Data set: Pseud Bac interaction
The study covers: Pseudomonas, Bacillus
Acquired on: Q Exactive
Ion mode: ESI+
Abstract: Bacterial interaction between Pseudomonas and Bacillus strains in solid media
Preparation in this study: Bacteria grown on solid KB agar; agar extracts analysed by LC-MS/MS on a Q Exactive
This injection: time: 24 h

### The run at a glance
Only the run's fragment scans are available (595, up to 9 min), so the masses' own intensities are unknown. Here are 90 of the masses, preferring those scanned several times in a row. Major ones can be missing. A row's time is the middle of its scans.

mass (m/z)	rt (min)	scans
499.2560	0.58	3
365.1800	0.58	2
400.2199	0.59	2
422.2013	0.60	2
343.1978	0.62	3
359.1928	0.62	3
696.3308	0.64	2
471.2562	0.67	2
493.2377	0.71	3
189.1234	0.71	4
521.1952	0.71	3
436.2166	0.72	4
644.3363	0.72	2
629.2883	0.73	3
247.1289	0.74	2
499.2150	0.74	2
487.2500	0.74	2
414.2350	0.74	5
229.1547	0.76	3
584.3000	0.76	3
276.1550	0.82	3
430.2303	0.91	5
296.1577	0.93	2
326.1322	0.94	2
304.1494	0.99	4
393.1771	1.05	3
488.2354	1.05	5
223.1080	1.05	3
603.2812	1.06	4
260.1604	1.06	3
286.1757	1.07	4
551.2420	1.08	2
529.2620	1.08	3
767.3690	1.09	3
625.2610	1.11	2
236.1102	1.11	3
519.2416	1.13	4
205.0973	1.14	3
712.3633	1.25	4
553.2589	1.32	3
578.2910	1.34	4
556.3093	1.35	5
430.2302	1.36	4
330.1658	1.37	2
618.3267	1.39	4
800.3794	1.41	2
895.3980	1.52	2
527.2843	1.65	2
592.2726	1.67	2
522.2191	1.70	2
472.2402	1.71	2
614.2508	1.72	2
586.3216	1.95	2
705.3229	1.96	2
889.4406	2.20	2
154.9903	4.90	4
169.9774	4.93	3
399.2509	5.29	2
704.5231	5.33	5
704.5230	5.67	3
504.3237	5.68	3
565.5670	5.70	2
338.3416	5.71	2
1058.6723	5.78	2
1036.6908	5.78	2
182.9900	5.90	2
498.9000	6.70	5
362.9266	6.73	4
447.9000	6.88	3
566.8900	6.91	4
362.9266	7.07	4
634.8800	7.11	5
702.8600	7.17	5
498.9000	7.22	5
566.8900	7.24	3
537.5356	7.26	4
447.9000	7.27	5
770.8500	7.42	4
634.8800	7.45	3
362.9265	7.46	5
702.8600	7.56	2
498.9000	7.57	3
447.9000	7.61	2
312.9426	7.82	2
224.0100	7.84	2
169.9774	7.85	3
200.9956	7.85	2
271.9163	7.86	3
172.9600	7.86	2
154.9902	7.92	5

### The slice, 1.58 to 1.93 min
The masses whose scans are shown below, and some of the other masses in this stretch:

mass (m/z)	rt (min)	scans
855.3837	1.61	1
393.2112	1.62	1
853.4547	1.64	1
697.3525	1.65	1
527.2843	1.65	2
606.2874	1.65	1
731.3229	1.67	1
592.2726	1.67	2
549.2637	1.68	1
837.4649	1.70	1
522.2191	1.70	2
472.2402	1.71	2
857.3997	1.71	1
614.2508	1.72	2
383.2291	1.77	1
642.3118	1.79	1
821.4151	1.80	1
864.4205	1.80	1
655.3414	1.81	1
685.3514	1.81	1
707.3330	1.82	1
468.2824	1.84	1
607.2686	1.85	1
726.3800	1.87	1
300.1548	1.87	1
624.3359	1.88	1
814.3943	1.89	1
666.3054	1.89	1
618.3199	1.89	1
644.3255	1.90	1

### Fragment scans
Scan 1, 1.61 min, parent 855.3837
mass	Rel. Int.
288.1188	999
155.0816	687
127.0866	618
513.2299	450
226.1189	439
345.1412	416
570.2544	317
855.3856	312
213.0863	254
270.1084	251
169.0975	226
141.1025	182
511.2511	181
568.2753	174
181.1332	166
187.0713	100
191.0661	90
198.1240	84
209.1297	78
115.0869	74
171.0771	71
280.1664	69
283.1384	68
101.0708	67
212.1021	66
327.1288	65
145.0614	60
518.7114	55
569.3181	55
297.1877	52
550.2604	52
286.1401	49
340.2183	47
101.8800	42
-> Low-mass fragments fit 169.0975 C8H13N2O2+, 155.0816 C7H11N2O2+, 141.1025 C7H13N2O+, 127.0866 C6H11N2O+, 115.0869 C5H11N2O+, 101.0708 C4H9N2O+.

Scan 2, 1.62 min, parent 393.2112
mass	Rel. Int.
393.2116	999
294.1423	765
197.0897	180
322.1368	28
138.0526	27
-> Ion C17H30N4NaO5+, likely [M+Na]+ of C17H30N4O5; structure open. (p = 0.84).
Annotated peaks:
  197.0897: C7H14N2NaO3+
  294.1423: C12H21N3NaO4+ loss of C5H9NO
  393.2116: C17H30N4NaO5+ (precursor)
Possible structures for C17H30N4O5 [M+Na]+ (probability):
  CC(C)C(N)C(=O)NCC(=O)N1CCCC1C(=O)NC(C(=O)O)C(C)C (in silico): 0.17
  other: 0.83

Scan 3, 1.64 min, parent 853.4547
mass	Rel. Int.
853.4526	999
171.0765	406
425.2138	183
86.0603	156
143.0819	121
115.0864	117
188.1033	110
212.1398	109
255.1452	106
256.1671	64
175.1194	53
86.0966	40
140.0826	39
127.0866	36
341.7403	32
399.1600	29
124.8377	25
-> Tentative composition C36H61N12O12+. (p = 0.63).
Annotated peaks:
  86.0603: C4H8NO+
  86.0966: C5H12N+
  115.0864: C5H11N2O+
  127.0866: C6H11N2O+
  140.0826: C6H10N3O+
  143.0819: C6H11N2O2+
  171.0765: C7H11N2O3+
  175.1194: C6H15N4O2+
  188.1033: C7H14N3O3+
  212.1398: C10H18N3O2+
  853.4526: C36H61N12O12+ (precursor)

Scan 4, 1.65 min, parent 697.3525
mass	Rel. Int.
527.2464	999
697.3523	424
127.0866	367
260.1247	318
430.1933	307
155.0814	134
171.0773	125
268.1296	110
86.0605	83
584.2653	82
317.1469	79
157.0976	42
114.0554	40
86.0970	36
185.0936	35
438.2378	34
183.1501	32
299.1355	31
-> Ion C30H49N8O11+, likely [M+H]+ of C30H48N8O11; structure open. (p = 0.81). Class: Polypeptides.
Annotated peaks:
  86.0605: C4H8NO+
  114.0554: C5H8NO2+
  127.0866: C6H11N2O+
  155.0814: C7H11N2O2+
  157.0976: C7H13N2O2+
  171.0773: C7H11N2O3+
  430.1933: C17H28N5O8+
  584.2653: C24H38N7O10+
  697.3523: C30H49N8O11+ (precursor)

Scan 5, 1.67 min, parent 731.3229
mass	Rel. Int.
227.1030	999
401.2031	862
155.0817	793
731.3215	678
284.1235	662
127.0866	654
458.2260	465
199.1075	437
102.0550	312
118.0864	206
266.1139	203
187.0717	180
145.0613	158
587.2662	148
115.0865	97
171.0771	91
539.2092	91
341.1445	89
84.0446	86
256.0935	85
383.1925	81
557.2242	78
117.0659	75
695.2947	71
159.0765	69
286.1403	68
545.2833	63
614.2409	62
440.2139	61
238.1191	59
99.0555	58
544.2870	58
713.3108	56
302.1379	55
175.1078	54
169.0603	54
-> Ion C29H47N8O14+, likely [M+H]+ of C29H46N8O14; structure open. (p = 0.84).
Annotated peaks:
  84.0446: C4H6NO+
  99.0555: C4H7N2O+
  102.0550: C4H8NO2+
  115.0865: C5H11N2O+
  117.0659: C4H9N2O2+
  118.0864: C5H12NO2+
  127.0866: C6H11N2O+
  145.0613: C5H9N2O3+
  155.0817: C7H11N2O2+
  159.0765: C6H11N2O3+
  169.0603: C7H9N2O3+
  171.0771: C7H11N2O3+
  175.1078: C7H15N2O3+
  187.0717: C7H11N2O4+
  199.1075: C9H15N2O3+
  238.1191: C11H16N3O3+
  284.1235: C12H18N3O5+
  302.1379: C17H20NO4+
  614.2409: C24H36N7O12+
  713.3108: C29H45N8O13+ loss of H2O
  731.3215: C29H47N8O14+ (precursor)
Possible structures for C29H46N8O14 [M+H]+ (probability):
  CC(C)C(NC(=O)CNC(=O)C(CCC(=O)O)NC(=O)C1CCCN1C(=O)CNC(=O)C(CCC(=O)O)NC(=O)C(CO)NC(=O)CN)C(=O)O (in silico): 0.17
  other: 0.83

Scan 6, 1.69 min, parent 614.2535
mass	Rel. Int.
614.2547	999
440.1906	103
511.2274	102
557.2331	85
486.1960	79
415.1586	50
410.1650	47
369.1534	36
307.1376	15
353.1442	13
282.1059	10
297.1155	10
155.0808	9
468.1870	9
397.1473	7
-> Ion C26H37N7NaO9+, likely [M+Na]+ of C26H37N7O9; structure open. (p = 0.80).
Annotated peaks:
  155.0808: C7H11N2O2+
  297.1155: C7H17N6O7+
  511.2274: C23H32N6NaO6+
  614.2547: C26H37N7NaO9+ (precursor)
Possible structures for C26H37N7O9 [M+Na]+ (probability):
  CC(NC(=O)CNC(=O)C1CC(O)CN1C(=O)C(Cc1ccccc1)NC(=O)CN)C(=O)NC(C)C(=O)NCC(=O)O (in silico): 0.13
  other: 0.87

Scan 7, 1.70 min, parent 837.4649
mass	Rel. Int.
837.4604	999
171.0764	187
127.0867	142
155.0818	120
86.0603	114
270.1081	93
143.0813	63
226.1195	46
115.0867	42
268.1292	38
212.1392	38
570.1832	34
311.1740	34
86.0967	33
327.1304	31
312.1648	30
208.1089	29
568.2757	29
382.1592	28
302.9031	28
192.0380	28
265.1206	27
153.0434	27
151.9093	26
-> Low-mass fragments fit 171.0764 C7H11N2O3+, 155.0818 C7H11N2O2+, 143.0813 C6H11N2O2+, 127.0867 C6H11N2O+, 115.0867 C5H11N2O+, 86.0967 C5H12N+, 86.0603 C4H8NO+.

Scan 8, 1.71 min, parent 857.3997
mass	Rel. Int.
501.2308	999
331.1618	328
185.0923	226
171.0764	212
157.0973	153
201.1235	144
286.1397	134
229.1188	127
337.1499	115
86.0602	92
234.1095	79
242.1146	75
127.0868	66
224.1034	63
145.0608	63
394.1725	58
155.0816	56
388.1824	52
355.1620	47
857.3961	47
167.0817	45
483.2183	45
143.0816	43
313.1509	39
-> Ion C35H57N10O15+, likely [M+H]+ of C35H56N10O15; structure open. (p = 0.77).
Annotated peaks:
  86.0602: C4H8NO+
  127.0868: C6H11N2O+
  143.0816: C6H11N2O2+
  145.0608: C5H9N2O3+
  155.0816: C7H11N2O2+
  157.0973: C7H13N2O2+
  167.0817: C8H11N2O2+
  171.0764: C7H11N2O3+
  185.0923: C8H13N2O3+
  201.1235: C9H17N2O3+
  224.1034: C10H14N3O3+
  286.1397: C12H20N3O5+
  857.3961: C35H57N10O15+ (precursor)

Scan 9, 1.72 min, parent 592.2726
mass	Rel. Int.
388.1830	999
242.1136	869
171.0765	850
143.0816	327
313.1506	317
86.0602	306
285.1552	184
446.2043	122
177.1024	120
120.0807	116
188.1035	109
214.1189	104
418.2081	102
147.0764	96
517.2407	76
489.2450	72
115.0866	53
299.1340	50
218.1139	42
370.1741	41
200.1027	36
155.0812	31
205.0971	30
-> Ion C26H38N7O9+, likely [M+H]+ of C26H37N7O9; structure open. (p = 0.82).
Annotated peaks:
  86.0602: C4H8NO+
  115.0866: C5H11N2O+
  120.0807: C8H10N+
  143.0816: C6H11N2O2+
  147.0764: C5H11N2O3+
  171.0765: C7H11N2O3+
  177.1024: C10H13N2O+
  188.1035: C7H14N3O3+
  214.1189: C9H16N3O3+
  242.1136: C10H16N3O4+
  388.1830: C15H26N5O7+
  446.2043: C21H28N5O6+
  489.2450: C23H33N6O6+
  517.2407: C24H33N6O7+ loss of C2H5NO2
Possible structures for C26H37N7O9 [M+H]+ (probability):
  CC(NC(=O)CNC(=O)C1CC(O)CN1C(=O)C(Cc1ccccc1)NC(=O)CN)C(=O)NC(C)C(=O)NCC(=O)O (in silico): 0.15
  other: 0.85

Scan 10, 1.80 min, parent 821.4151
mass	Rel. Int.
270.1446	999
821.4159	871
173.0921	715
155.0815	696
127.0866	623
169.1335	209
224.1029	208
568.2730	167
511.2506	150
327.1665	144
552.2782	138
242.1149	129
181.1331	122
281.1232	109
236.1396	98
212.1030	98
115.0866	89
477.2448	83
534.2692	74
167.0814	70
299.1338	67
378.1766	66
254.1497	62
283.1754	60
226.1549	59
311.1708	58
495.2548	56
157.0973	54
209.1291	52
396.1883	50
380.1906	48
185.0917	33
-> Tentative composition C36H57N10O12+. (p = 0.52).
Annotated peaks:
  115.0866: C5H11N2O+
  127.0866: C6H11N2O+
  155.0815: C7H11N2O2+
  157.0973: C7H13N2O2+
  167.0814: C8H11N2O2+
  169.1335: C9H17N2O+
  173.0921: C7H13N2O3+
  181.1331: C10H17N2O+
  209.1291: C11H17N2O2+
  212.1030: C9H14N3O3+
  224.1029: C10H14N3O3+
  226.1549: C11H20N3O2+
  236.1396: C12H18N3O2+
  242.1149: C11H12N7+
  254.1497: C12H20N3O3+
  270.1446: C12H20N3O4+
  821.4159: C36H57N10O12+ (precursor)

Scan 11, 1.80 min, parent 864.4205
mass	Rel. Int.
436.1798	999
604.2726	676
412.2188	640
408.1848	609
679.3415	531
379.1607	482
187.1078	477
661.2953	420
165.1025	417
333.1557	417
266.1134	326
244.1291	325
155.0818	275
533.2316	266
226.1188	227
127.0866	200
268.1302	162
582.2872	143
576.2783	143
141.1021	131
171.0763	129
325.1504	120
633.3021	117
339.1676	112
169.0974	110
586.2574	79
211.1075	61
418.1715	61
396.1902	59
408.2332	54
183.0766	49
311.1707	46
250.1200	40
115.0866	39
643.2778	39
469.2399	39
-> Low-mass fragments fit 171.0763 C7H11N2O3+, 169.0974 C8H13N2O2+, 165.1025 C9H13N2O+, 155.0818 C7H11N2O2+, 127.0866 C6H11N2O+.

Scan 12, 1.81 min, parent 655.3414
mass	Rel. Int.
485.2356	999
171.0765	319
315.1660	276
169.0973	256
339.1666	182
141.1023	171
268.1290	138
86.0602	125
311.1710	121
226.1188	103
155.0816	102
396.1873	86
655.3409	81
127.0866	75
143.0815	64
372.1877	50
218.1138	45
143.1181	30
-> Ion C28H47N8O10+, likely [M+H]+ of C28H46N8O10; structure open. (p = 0.81).
Annotated peaks:
  86.0602: C4H8NO+
  127.0866: C6H11N2O+
  141.1023: C7H13N2O+
  143.0815: C6H11N2O2+
  155.0816: C7H11N2O2+
  169.0973: C8H13N2O2+
  171.0765: C7H11N2O3+
  218.1138: C8H16N3O4+
  226.1188: C10H16N3O3+
  268.1290: C12H18N3O4+
  485.2356: C20H33N6O8+
  655.3409: C28H47N8O10+ (precursor)

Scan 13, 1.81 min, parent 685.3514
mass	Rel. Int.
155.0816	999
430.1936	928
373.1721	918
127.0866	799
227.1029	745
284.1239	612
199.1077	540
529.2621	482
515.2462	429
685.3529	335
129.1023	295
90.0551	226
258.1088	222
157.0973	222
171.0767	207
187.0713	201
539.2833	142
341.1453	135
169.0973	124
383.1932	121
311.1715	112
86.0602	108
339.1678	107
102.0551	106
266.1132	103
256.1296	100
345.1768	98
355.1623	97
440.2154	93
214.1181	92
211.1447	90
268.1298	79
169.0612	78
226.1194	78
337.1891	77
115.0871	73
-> Tentative composition C29H49N8O11+. (p = 0.67).
Annotated peaks:
  86.0602: C4H8NO+
  90.0551: C3H8NO2+
  102.0551: C4H8NO2+
  115.0871: C5H11N2O+
  127.0866: C6H11N2O+
  129.1023: C6H13N2O+
  155.0816: C7H11N2O2+
  157.0973: C7H13N2O2+
  169.0612: C7H9N2O3+
  169.0973: C8H13N2O2+
  171.0767: C7H11N2O3+
  187.0713: C7H11N2O4+
  199.1077: C9H15N2O3+
  211.1447: C11H19N2O2+
  214.1181: C9H16N3O3+
  226.1194: C10H16N3O3+
  227.1029: C10H15N2O4+
  266.1132: C12H16N3O4+
  284.1239: C12H18N3O5+
  337.1891: C17H21N8+
  430.1936: C17H28N5O8+
  515.2462: C21H35N6O9+
  685.3529: C29H49N8O11+ (precursor)

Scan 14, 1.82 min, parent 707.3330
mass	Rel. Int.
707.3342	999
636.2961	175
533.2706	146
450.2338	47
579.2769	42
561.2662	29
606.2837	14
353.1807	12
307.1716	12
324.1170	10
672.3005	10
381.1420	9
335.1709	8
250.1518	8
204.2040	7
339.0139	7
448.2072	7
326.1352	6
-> Tentative composition C29H48N8NaO11+. (p = 0.82).
Annotated peaks:
  606.2837: C25H41N7NaO9+
  707.3342: C29H48N8NaO11+ (precursor)

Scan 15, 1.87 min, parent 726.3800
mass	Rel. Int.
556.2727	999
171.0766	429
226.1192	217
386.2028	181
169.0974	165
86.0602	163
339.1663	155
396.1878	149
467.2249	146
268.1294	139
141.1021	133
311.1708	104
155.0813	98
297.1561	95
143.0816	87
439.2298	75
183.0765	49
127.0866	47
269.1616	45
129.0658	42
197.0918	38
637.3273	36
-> Tentative composition C31H52N9O11+. A better scan would help confirm this. (p = 0.57).
Annotated peaks:
  86.0602: C4H8NO+
  127.0866: C6H11N2O+
  129.0658: C5H9N2O2+
  141.1021: C7H13N2O+
  143.0816: C6H11N2O2+
  155.0813: C7H11N2O2+
  169.0974: C8H13N2O2+
  171.0766: C7H11N2O3+
  183.0765: C8H11N2O3+
  226.1192: C10H16N3O3+
  269.1616: C12H21N4O3+

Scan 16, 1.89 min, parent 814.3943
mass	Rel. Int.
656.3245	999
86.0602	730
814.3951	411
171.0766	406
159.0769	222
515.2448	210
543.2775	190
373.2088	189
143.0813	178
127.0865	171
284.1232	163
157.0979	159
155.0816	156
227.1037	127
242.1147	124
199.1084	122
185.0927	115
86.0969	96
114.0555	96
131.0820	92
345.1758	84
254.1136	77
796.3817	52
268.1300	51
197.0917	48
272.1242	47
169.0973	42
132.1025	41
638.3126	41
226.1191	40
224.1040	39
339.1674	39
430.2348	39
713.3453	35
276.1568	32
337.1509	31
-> Low-mass fragments fit 171.0766 C7H11N2O3+, 155.0816 C7H11N2O2+, 143.0813 C6H11N2O2+, 114.0555 C5H8NO2+, 86.0969 C5H12N+, 86.0602 C4H8NO+.

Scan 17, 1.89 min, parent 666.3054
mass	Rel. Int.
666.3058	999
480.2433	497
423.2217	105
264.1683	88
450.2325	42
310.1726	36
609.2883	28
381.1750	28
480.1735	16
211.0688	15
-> Ion C27H45N7NaO11+, likely [M+Na]+ of C27H45N7O11; structure open. Another ion of the same compound would help confirm this. (p = 0.86).
Annotated peaks:
  264.1683: C12H23N3NaO2+
  666.3058: C27H45N7NaO11+ (precursor)

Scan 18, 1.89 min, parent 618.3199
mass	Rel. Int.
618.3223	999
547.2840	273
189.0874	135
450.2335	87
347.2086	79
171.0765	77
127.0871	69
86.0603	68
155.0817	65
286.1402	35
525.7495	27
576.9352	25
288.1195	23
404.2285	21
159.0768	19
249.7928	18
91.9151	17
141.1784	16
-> Ion C27H45N7NaO8+, likely [M+Na]+ of C27H45N7O8; structure open. Another ion of the same compound would help confirm this. (p = 0.71).
Annotated peaks:
  86.0603: C4H8NO+
  127.0871: C6H11N2O+
  155.0817: C7H11N2O2+
  159.0768: C6H11N2O3+
  171.0765: C7H11N2O3+
  189.0874: C7H13N2O4+
  547.2840: C24H40N6NaO7+ loss of C3H5NO
  618.3223: C27H45N7NaO8+ (precursor)

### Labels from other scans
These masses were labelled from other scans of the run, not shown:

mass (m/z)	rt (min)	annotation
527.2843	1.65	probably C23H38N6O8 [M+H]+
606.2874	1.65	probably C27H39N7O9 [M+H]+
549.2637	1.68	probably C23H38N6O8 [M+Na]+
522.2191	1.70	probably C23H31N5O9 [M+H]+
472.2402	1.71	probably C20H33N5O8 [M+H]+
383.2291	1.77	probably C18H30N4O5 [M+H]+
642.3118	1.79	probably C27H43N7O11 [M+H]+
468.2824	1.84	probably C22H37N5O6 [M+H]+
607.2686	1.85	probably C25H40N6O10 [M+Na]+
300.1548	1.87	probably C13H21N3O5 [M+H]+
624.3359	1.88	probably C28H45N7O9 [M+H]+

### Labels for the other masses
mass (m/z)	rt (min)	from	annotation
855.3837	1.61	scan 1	no label
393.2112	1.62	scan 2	probably C17H30N4O5 [M+Na]+
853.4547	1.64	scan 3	tentatively C36H61N12O12+
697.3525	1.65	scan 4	probably C30H48N8O11 [M+H]+
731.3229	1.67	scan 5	probably C29H46N8O14 [M+H]+
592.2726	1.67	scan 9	probably C26H37N7O9 [M+H]+
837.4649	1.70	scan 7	no label
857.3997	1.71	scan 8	probably C35H56N10O15 [M+H]+
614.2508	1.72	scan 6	probably C26H37N7O9 [M+Na]+
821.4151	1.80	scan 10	tentatively C36H57N10O12+
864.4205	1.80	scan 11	no label
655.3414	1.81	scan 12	probably C28H46N8O10 [M+H]+
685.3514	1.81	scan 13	tentatively C29H49N8O11+
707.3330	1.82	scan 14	tentatively C29H48N8NaO11+
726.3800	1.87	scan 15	tentatively C31H52N9O11+
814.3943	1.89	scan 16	no label
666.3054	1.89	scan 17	probably C27H45N7O11 [M+Na]+
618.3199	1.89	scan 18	probably C27H45N7O8 [M+Na]+
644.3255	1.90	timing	probably [M+H]+ of the molecule that gives 666.3054 (C27H45N7O11)

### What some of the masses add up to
- At 1.89 min, 2 masses probably come from one molecule, C27H45N7O11: 666.3054 [M+Na]+ and 644.3255 [M+H]+.